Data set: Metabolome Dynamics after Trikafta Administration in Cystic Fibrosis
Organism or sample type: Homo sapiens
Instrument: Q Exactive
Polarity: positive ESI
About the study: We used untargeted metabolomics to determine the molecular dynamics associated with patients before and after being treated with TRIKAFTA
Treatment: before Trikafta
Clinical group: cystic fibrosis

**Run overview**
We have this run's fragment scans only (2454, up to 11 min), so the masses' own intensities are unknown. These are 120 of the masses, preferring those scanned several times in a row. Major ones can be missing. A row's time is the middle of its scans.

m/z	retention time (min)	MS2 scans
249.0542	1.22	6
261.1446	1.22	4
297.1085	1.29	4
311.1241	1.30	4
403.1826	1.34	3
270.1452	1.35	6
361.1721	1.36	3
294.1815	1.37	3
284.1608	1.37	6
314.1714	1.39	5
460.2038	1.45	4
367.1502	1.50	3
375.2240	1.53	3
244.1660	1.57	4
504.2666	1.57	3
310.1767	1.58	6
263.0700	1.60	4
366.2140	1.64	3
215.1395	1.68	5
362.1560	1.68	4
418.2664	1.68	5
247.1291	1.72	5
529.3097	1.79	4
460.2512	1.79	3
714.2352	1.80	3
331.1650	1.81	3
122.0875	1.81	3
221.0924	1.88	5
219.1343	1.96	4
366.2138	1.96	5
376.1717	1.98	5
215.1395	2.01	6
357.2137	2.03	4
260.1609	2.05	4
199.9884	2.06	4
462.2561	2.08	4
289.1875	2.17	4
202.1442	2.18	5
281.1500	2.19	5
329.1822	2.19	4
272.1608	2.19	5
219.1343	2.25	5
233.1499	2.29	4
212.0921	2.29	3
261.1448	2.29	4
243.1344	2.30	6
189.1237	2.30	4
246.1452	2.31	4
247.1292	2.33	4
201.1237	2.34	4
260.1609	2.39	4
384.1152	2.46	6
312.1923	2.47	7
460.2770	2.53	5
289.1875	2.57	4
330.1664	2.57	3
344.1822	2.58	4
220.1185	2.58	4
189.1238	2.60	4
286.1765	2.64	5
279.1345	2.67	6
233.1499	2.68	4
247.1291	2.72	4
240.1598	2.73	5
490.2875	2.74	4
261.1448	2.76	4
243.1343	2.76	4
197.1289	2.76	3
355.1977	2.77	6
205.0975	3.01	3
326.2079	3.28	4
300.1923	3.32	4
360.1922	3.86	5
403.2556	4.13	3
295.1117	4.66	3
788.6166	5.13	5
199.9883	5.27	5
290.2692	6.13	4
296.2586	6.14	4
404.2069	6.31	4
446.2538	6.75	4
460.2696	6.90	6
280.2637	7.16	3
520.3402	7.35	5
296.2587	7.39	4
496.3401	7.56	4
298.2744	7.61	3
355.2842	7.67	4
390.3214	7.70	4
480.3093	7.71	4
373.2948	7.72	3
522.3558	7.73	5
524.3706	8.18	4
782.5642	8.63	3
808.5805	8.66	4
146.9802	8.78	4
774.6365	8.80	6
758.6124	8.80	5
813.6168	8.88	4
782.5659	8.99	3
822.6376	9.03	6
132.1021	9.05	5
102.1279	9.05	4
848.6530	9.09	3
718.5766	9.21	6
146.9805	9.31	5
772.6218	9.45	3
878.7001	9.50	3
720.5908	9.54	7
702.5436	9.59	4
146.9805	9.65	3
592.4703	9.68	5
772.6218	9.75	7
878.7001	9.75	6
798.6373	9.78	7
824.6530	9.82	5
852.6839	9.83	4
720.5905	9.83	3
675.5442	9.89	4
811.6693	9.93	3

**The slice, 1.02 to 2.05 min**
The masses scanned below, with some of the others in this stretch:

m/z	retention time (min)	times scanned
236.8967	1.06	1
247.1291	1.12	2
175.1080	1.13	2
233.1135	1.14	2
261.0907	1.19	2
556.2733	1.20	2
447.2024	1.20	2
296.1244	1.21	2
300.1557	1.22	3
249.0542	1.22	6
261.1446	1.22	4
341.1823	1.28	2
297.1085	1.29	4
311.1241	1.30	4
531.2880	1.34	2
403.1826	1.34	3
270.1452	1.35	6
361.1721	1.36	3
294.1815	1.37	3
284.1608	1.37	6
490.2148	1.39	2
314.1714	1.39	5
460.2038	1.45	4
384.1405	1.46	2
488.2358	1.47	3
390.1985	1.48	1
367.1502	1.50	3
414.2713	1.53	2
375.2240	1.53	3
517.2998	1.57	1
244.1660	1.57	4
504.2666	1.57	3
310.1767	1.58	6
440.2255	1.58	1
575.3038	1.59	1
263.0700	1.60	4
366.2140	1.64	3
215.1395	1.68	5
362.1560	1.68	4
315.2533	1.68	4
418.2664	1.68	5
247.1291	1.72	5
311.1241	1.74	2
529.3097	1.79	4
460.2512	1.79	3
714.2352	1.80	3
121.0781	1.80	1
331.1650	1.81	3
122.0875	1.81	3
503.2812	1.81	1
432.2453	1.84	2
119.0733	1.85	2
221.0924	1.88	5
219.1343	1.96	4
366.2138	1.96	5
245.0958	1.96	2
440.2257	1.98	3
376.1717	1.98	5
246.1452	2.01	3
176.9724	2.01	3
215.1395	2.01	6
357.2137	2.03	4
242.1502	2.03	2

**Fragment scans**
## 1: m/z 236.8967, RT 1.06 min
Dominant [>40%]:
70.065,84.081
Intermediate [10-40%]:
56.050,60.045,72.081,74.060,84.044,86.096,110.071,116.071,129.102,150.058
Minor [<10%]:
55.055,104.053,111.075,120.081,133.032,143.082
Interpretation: Unknown.

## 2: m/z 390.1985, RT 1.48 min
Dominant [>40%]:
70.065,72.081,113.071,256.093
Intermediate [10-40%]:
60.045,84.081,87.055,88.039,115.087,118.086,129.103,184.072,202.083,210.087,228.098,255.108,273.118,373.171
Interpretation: Likely formula C15H27N5O7 ([M+H]+, ion C15H28N5O7+). (p = 0.97). Class: Carboxylic acids and derivatives.
Possible structures for C15H27N5O7 [M+H]+ (probability): CC(C)C(NC(=O)C(CCCNC(N)=O)NC(=O)C(N)CC(=O)O)C(=O)O (in silico), p=12%; not listed, p=88%

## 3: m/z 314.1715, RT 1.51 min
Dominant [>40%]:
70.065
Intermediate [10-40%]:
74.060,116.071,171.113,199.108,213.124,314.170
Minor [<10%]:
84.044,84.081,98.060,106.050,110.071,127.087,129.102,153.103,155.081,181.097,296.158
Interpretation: [M+H]+ of C14H23N3O5; probably Thr-Pro-Pro, CC(O)C(N)C(=O)N1CCCC1C(=O)N1CCCC1C(=O)O or a near isomer. (p = 0.77) Class: Polypeptides.

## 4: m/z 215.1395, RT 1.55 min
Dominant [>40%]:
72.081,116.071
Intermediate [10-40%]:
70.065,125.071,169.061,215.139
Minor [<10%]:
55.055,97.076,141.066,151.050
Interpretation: Level 2: Valylproline | C10H18N2O3 | [M+H]+ | C1(C(=O)O)CCCN1C(=O)C(N)C(C)C. (Carboxylic acids and derivatives)

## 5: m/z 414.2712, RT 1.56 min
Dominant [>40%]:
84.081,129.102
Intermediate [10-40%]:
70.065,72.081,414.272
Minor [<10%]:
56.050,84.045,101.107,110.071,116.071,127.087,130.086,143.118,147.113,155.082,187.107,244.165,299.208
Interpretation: Likely formula C19H35N5O5 ([M+H]+, ion C19H36N5O5+). (p = 1.00)

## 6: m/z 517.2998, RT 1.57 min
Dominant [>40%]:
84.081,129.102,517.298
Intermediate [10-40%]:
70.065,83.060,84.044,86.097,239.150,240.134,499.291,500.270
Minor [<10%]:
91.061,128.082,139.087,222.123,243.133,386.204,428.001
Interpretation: Candidate ion formulas, none certain: C25H42N4NaO6+, score 0.19. Fragments with one fitting formula: 129.102 C6H13N2O+, 86.097 C5H12N+, 84.081 C5H10N+, 84.044 C4H6NO+, 83.060 C4H7N2+. Commonly read as 86.097 (leucine or isoleucine immonium), 84.081 (lysine or pipecolate immonium), 84.044 (glutamate or glutamine fragment), though other structures fit.

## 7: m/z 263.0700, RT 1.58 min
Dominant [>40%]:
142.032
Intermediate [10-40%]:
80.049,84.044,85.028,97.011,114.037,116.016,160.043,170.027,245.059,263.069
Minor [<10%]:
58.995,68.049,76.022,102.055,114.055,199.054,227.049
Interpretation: Composition C9H15N2O5S+; not identified further. (p = 0.99). Class: Carboxylic acids and derivatives.
Possible structures for C9H16N2O6S [M+H-H2O]+ (probability): O=C(O)CCC(O)NC(CS)C(=O)NCC(=O)O (in silico), p=16%; not listed, p=84%

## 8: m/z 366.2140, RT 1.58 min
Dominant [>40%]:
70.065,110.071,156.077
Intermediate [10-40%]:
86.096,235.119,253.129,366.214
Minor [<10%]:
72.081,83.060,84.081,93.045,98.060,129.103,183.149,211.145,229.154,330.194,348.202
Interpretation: Likely formula C17H27N5O4 ([M+H]+, ion C17H28N5O4+). (p = 1.00).
Possible structures for C17H27N5O4 [M+H]+ (probability): CC(C)CC(N)C(=O)N1CCCC1C(=O)NC(Cc1cnc[nH]1)C(=O)O, p=49%; CCC(C)C(N)C(=O)N1CCCC1C(=O)NC(Cc1cnc[nH]1)C(=O)O, p=6%; not listed, p=45%

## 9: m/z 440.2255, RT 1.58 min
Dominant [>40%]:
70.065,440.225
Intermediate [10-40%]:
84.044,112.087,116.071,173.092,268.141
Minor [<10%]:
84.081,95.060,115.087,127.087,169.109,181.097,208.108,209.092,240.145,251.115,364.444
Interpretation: Likely formula C18H29N7O6 ([M+H]+, ion C18H30N7O6+). (p = 0.98). Class: Polypeptides.
Possible structures for C18H29N7O6 [M+H]+ (probability): N=C(N)NCCCC(NC(=O)C1CCC(=O)N1)C(=O)NCC(=O)N1CCCC1C(=O)O (in silico), p=21%; not listed, p=79%

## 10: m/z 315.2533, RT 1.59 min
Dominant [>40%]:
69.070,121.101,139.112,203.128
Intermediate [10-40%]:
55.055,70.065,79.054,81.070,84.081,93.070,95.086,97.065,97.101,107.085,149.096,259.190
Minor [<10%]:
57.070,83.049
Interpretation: Putatively Dibutyl sebacate (C18H34O4, [M+H]+): O=C(CCCCCCCCC(=O)OCCCC)OCCCC. Belongs to Lipids and lipid-like molecules / Fatty Acyls.

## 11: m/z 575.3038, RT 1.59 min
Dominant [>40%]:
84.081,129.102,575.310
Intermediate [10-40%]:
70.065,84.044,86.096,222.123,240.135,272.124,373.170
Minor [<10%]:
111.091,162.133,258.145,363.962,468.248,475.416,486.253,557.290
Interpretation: Fragments with one fitting formula: 129.102 C6H13N2O+, 86.096 C5H12N+, 84.081 C5H10N+, 84.044 C4H6NO+, 70.065 C4H8N+. Commonly read as 86.096 (leucine or isoleucine immonium), 84.081 (lysine or pipecolate immonium), though other structures fit.

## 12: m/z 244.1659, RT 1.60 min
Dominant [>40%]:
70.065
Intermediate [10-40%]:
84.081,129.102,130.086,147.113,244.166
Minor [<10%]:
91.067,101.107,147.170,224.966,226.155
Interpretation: Composition C11H22N3O3+; not identified further. (p = 1.00) Class: Carboxylic acids and derivatives. Possibly formed in the source.

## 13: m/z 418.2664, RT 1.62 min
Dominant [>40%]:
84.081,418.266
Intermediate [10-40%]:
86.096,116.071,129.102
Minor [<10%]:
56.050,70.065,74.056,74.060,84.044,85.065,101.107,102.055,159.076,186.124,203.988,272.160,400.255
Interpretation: Likely formula C18H35N5O6 ([M+H]+, ion C18H36N5O6+). (p = 0.96). Class: Polypeptides.
Possible structures for C18H35N5O6 [M+H]+ (probability): CC(C)CC(NC(=O)C(NC(=O)CNC(=O)C(N)CCCCN)C(C)O)C(=O)O (in silico), p=7%; CCC(C)C(NC(=O)C(NC(=O)CNC(=O)C(N)CCCCN)C(C)O)C(=O)O (in silico), p=3%; not listed, p=90%

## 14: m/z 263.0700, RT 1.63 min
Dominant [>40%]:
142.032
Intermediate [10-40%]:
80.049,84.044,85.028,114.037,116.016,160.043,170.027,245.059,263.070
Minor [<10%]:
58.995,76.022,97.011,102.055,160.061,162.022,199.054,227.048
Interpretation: Composition C9H15N2O5S+; not identified further. (p = 0.99). Class: Carboxylic acids and derivatives.
Possible structures for C9H16N2O6S [M+H-H2O]+ (probability): O=C(O)CCC(O)NC(CS)C(=O)NCC(=O)O (in silico), p=16%; not listed, p=84%

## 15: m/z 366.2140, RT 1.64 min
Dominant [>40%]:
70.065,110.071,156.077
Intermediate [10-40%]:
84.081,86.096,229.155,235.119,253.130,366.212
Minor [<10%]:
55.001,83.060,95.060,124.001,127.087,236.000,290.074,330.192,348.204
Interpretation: Likely formula C17H27N5O4 ([M+H]+, ion C17H28N5O4+). (p = 0.99).
Possible structures for C17H27N5O4 [M+H]+ (probability): CC(C)CC(N)C(=O)N1CCCC1C(=O)NC(Cc1cnc[nH]1)C(=O)O, p=49%; CCC(C)C(N)C(=O)N1CCCC1C(=O)NC(Cc1cnc[nH]1)C(=O)O, p=6%; not listed, p=45%

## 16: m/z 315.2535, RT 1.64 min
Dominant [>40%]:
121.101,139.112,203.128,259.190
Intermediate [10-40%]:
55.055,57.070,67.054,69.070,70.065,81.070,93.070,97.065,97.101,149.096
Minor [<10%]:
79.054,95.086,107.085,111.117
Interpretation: Dibutyl sebacate, C18H34O4, [M+H]+, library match (level 2). SMILES CCCCOC(=O)CCCCCCCCC(=O)OCCCC. Class: Fatty Acyls.

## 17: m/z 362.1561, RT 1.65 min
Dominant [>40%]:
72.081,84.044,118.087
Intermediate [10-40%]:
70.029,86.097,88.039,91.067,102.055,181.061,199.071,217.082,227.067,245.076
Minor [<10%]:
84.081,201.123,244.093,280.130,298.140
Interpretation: Likely formula C14H23N3O8 ([M+H]+, ion C14H24N3O8+). (p = 0.99).
Possible structures for C14H23N3O8 [M+H]+ (probability): Glu-Asp-Val, CC(C)C(NC(=O)C(CC(=O)O)NC(=O)C(N)CCC(=O)O)C(=O)O, p=48%; not listed, p=52%

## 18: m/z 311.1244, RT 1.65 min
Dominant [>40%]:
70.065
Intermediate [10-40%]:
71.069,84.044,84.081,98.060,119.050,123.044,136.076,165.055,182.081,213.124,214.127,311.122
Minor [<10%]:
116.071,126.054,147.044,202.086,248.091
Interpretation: Best structure, with high confidence: Glutamyltyrosine, NC(CCC(=O)NC(Cc1ccc(O)cc1)C(=O)O)C(=O)O (C14H18N2O6, [M+H]+). (p = 0.95). Class: Carboxylic acids and derivatives.
Possible structures for C14H18N2O6 [M+H]+ (probability): Glutamyltyrosine, NC(CCC(=O)NC(Cc1ccc(O)cc1)C(=O)O)C(=O)O, p=95%; not listed, p=5%

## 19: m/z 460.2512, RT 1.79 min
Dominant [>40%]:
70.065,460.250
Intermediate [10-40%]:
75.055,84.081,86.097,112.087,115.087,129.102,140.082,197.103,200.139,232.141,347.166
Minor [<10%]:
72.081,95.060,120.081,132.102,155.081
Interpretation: Likely formula C18H33N7O7 ([M+H]+, ion C18H34N7O7+). (p = 0.90)

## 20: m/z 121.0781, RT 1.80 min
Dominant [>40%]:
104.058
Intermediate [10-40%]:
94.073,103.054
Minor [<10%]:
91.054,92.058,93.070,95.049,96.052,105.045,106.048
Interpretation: Not annotated.

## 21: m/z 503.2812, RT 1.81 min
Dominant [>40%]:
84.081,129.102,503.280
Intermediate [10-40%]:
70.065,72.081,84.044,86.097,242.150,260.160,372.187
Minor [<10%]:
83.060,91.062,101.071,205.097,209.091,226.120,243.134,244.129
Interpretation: Fragments with one fitting formula: 129.102 C6H13N2O+, 86.097 C5H12N+, 84.081 C5H10N+, 84.044 C4H6NO+, 72.081 C4H10N+. Commonly read as 86.097 (leucine or isoleucine immonium), 84.081 (lysine or pipecolate immonium), 84.044 (glutamate or glutamine fragment), though other structures fit.

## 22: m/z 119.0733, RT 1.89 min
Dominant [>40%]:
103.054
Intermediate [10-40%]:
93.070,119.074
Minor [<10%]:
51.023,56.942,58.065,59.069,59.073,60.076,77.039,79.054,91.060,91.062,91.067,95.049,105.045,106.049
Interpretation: Fragments with one fitting formula: 103.054 C8H7+.

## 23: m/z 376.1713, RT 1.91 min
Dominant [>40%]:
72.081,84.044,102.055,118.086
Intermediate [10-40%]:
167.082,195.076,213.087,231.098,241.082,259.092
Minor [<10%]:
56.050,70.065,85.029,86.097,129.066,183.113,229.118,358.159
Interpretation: Tentatively Glu-Glu-Val, CC(C)C(NC(=O)C(CCC(=O)O)NC(=O)C(N)CCC(=O)O)C(=O)O or a related isomer (C15H25N3O8, [M+H]+). (p = 0.59) Class: Polypeptides.

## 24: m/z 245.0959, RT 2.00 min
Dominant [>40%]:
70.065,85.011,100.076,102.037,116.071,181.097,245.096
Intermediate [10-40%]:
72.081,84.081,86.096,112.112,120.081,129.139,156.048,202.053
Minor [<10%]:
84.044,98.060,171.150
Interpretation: Likely formula C10H16N2O3S ([M+H]+, ion C10H17N2O3S+). (p = 0.97). Class: Carboxylic acids and derivatives.
Possible structures for C10H16N2O3S [M+H]+ (probability): CC1NC(C(=O)N2CCCC2C(=O)O)CS1 (in silico), p=12%; C=CSCC(N)C(=O)N1CCCC1C(=O)O (in silico), p=3%; not listed, p=85%

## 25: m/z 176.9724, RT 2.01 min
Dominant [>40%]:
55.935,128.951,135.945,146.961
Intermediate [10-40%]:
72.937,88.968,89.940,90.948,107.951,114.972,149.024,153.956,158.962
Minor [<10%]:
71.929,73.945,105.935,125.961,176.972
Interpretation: Reads as inorganic or metal-containing ion. (p = 0.80)

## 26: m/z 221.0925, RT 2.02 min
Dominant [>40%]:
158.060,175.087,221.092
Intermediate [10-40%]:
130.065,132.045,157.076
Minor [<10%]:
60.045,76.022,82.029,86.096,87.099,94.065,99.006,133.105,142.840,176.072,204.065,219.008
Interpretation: [M+H]+ of C11H12N2O3; best candidate, uncertain: Oxindolylalanine, NC(CC1C(=O)Nc2ccccc21)C(=O)O. (p = 0.64). Class: Indoles and derivatives.
Possible structures for C11H12N2O3 [M+H]+ (probability): Oxindolylalanine, NC(CC1C(=O)Nc2ccccc21)C(=O)O, p=64%; O=C(O)C1CC2c3ccccc3NOC2N1, p=4%; 2-(3-amino-2-oxo-3,4-dihydro-1H-quinolin-4-yl)acetic acid, NC1C(=O)Nc2ccccc2C1CC(=O)O, p=4%; O=C(O)C1CC2(O)c3ccccc3NC2N1, p=3%; not listed, p=25%

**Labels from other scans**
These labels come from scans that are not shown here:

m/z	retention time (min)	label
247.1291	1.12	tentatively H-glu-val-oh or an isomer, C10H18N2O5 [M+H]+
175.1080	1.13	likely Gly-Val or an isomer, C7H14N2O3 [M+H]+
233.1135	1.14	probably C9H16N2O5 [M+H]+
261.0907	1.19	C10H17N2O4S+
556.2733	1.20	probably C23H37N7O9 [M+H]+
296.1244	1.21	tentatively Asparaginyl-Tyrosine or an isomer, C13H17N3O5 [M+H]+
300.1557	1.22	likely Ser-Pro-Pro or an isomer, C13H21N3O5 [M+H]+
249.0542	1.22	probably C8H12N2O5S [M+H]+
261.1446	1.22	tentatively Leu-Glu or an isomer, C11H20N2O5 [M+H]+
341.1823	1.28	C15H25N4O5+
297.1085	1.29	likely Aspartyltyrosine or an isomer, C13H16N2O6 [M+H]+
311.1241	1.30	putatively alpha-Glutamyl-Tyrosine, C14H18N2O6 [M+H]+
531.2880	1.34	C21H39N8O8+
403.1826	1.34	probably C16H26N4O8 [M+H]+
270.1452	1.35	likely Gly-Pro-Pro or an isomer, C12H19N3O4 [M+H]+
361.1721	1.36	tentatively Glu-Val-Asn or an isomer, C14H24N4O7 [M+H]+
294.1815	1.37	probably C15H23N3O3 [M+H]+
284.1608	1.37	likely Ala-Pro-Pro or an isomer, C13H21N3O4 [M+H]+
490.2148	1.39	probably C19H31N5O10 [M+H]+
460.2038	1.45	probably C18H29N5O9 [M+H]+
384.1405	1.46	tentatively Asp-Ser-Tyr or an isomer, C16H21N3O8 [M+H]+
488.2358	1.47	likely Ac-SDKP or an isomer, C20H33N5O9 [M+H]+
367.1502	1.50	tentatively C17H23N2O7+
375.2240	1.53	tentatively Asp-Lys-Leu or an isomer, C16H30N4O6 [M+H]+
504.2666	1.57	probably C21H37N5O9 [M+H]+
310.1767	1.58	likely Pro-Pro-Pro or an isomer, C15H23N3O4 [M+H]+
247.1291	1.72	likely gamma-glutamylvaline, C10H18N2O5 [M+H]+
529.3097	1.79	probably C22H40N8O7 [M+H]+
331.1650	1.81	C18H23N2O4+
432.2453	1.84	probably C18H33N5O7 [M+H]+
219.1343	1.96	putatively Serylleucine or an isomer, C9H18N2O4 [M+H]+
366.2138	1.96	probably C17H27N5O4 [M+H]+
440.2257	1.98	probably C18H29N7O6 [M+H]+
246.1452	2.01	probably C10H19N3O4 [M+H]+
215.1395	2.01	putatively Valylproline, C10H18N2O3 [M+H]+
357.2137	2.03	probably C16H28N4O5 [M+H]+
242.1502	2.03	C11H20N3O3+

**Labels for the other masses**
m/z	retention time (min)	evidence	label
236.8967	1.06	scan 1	unlabelled
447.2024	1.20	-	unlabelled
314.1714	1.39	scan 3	likely Thr-Pro-Pro or an isomer, C14H23N3O5 [M+H]+
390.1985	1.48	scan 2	probably C15H27N5O7 [M+H]+
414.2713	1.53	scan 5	probably C19H35N5O5 [M+H]+
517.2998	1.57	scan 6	unlabelled
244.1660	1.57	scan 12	C11H22N3O3+
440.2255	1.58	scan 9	probably C18H29N7O6 [M+H]+
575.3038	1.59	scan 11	unlabelled
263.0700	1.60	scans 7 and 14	C9H15N2O5S+
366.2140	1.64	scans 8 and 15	probably C17H27N5O4 [M+H]+
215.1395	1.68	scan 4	putatively Valylproline, C10H18N2O3 [M+H]+
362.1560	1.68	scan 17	probably C14H23N3O8 [M+H]+
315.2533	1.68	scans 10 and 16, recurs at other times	putatively Dibutyl sebacate, C18H34O4 [M+H]+, usually a lab contaminant (perhaps background, or a peak's tail)
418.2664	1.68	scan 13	probably C18H35N5O6 [M+H]+
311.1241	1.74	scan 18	Glutamyltyrosine, C14H18N2O6 [M+H]+
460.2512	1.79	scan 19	probably C18H33N7O7 [M+H]+
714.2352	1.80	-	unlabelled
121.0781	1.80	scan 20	unlabelled
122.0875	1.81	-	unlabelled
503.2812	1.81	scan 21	unlabelled
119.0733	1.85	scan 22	unlabelled
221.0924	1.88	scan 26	tentatively Oxindolylalanine, C11H12N2O3 [M+H]+
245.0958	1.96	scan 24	probably C10H16N2O3S [M+H]+
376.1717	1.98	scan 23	tentatively Glu-Glu-Val or an isomer, C15H25N3O8 [M+H]+
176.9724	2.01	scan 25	probably an inorganic or metal-containing ion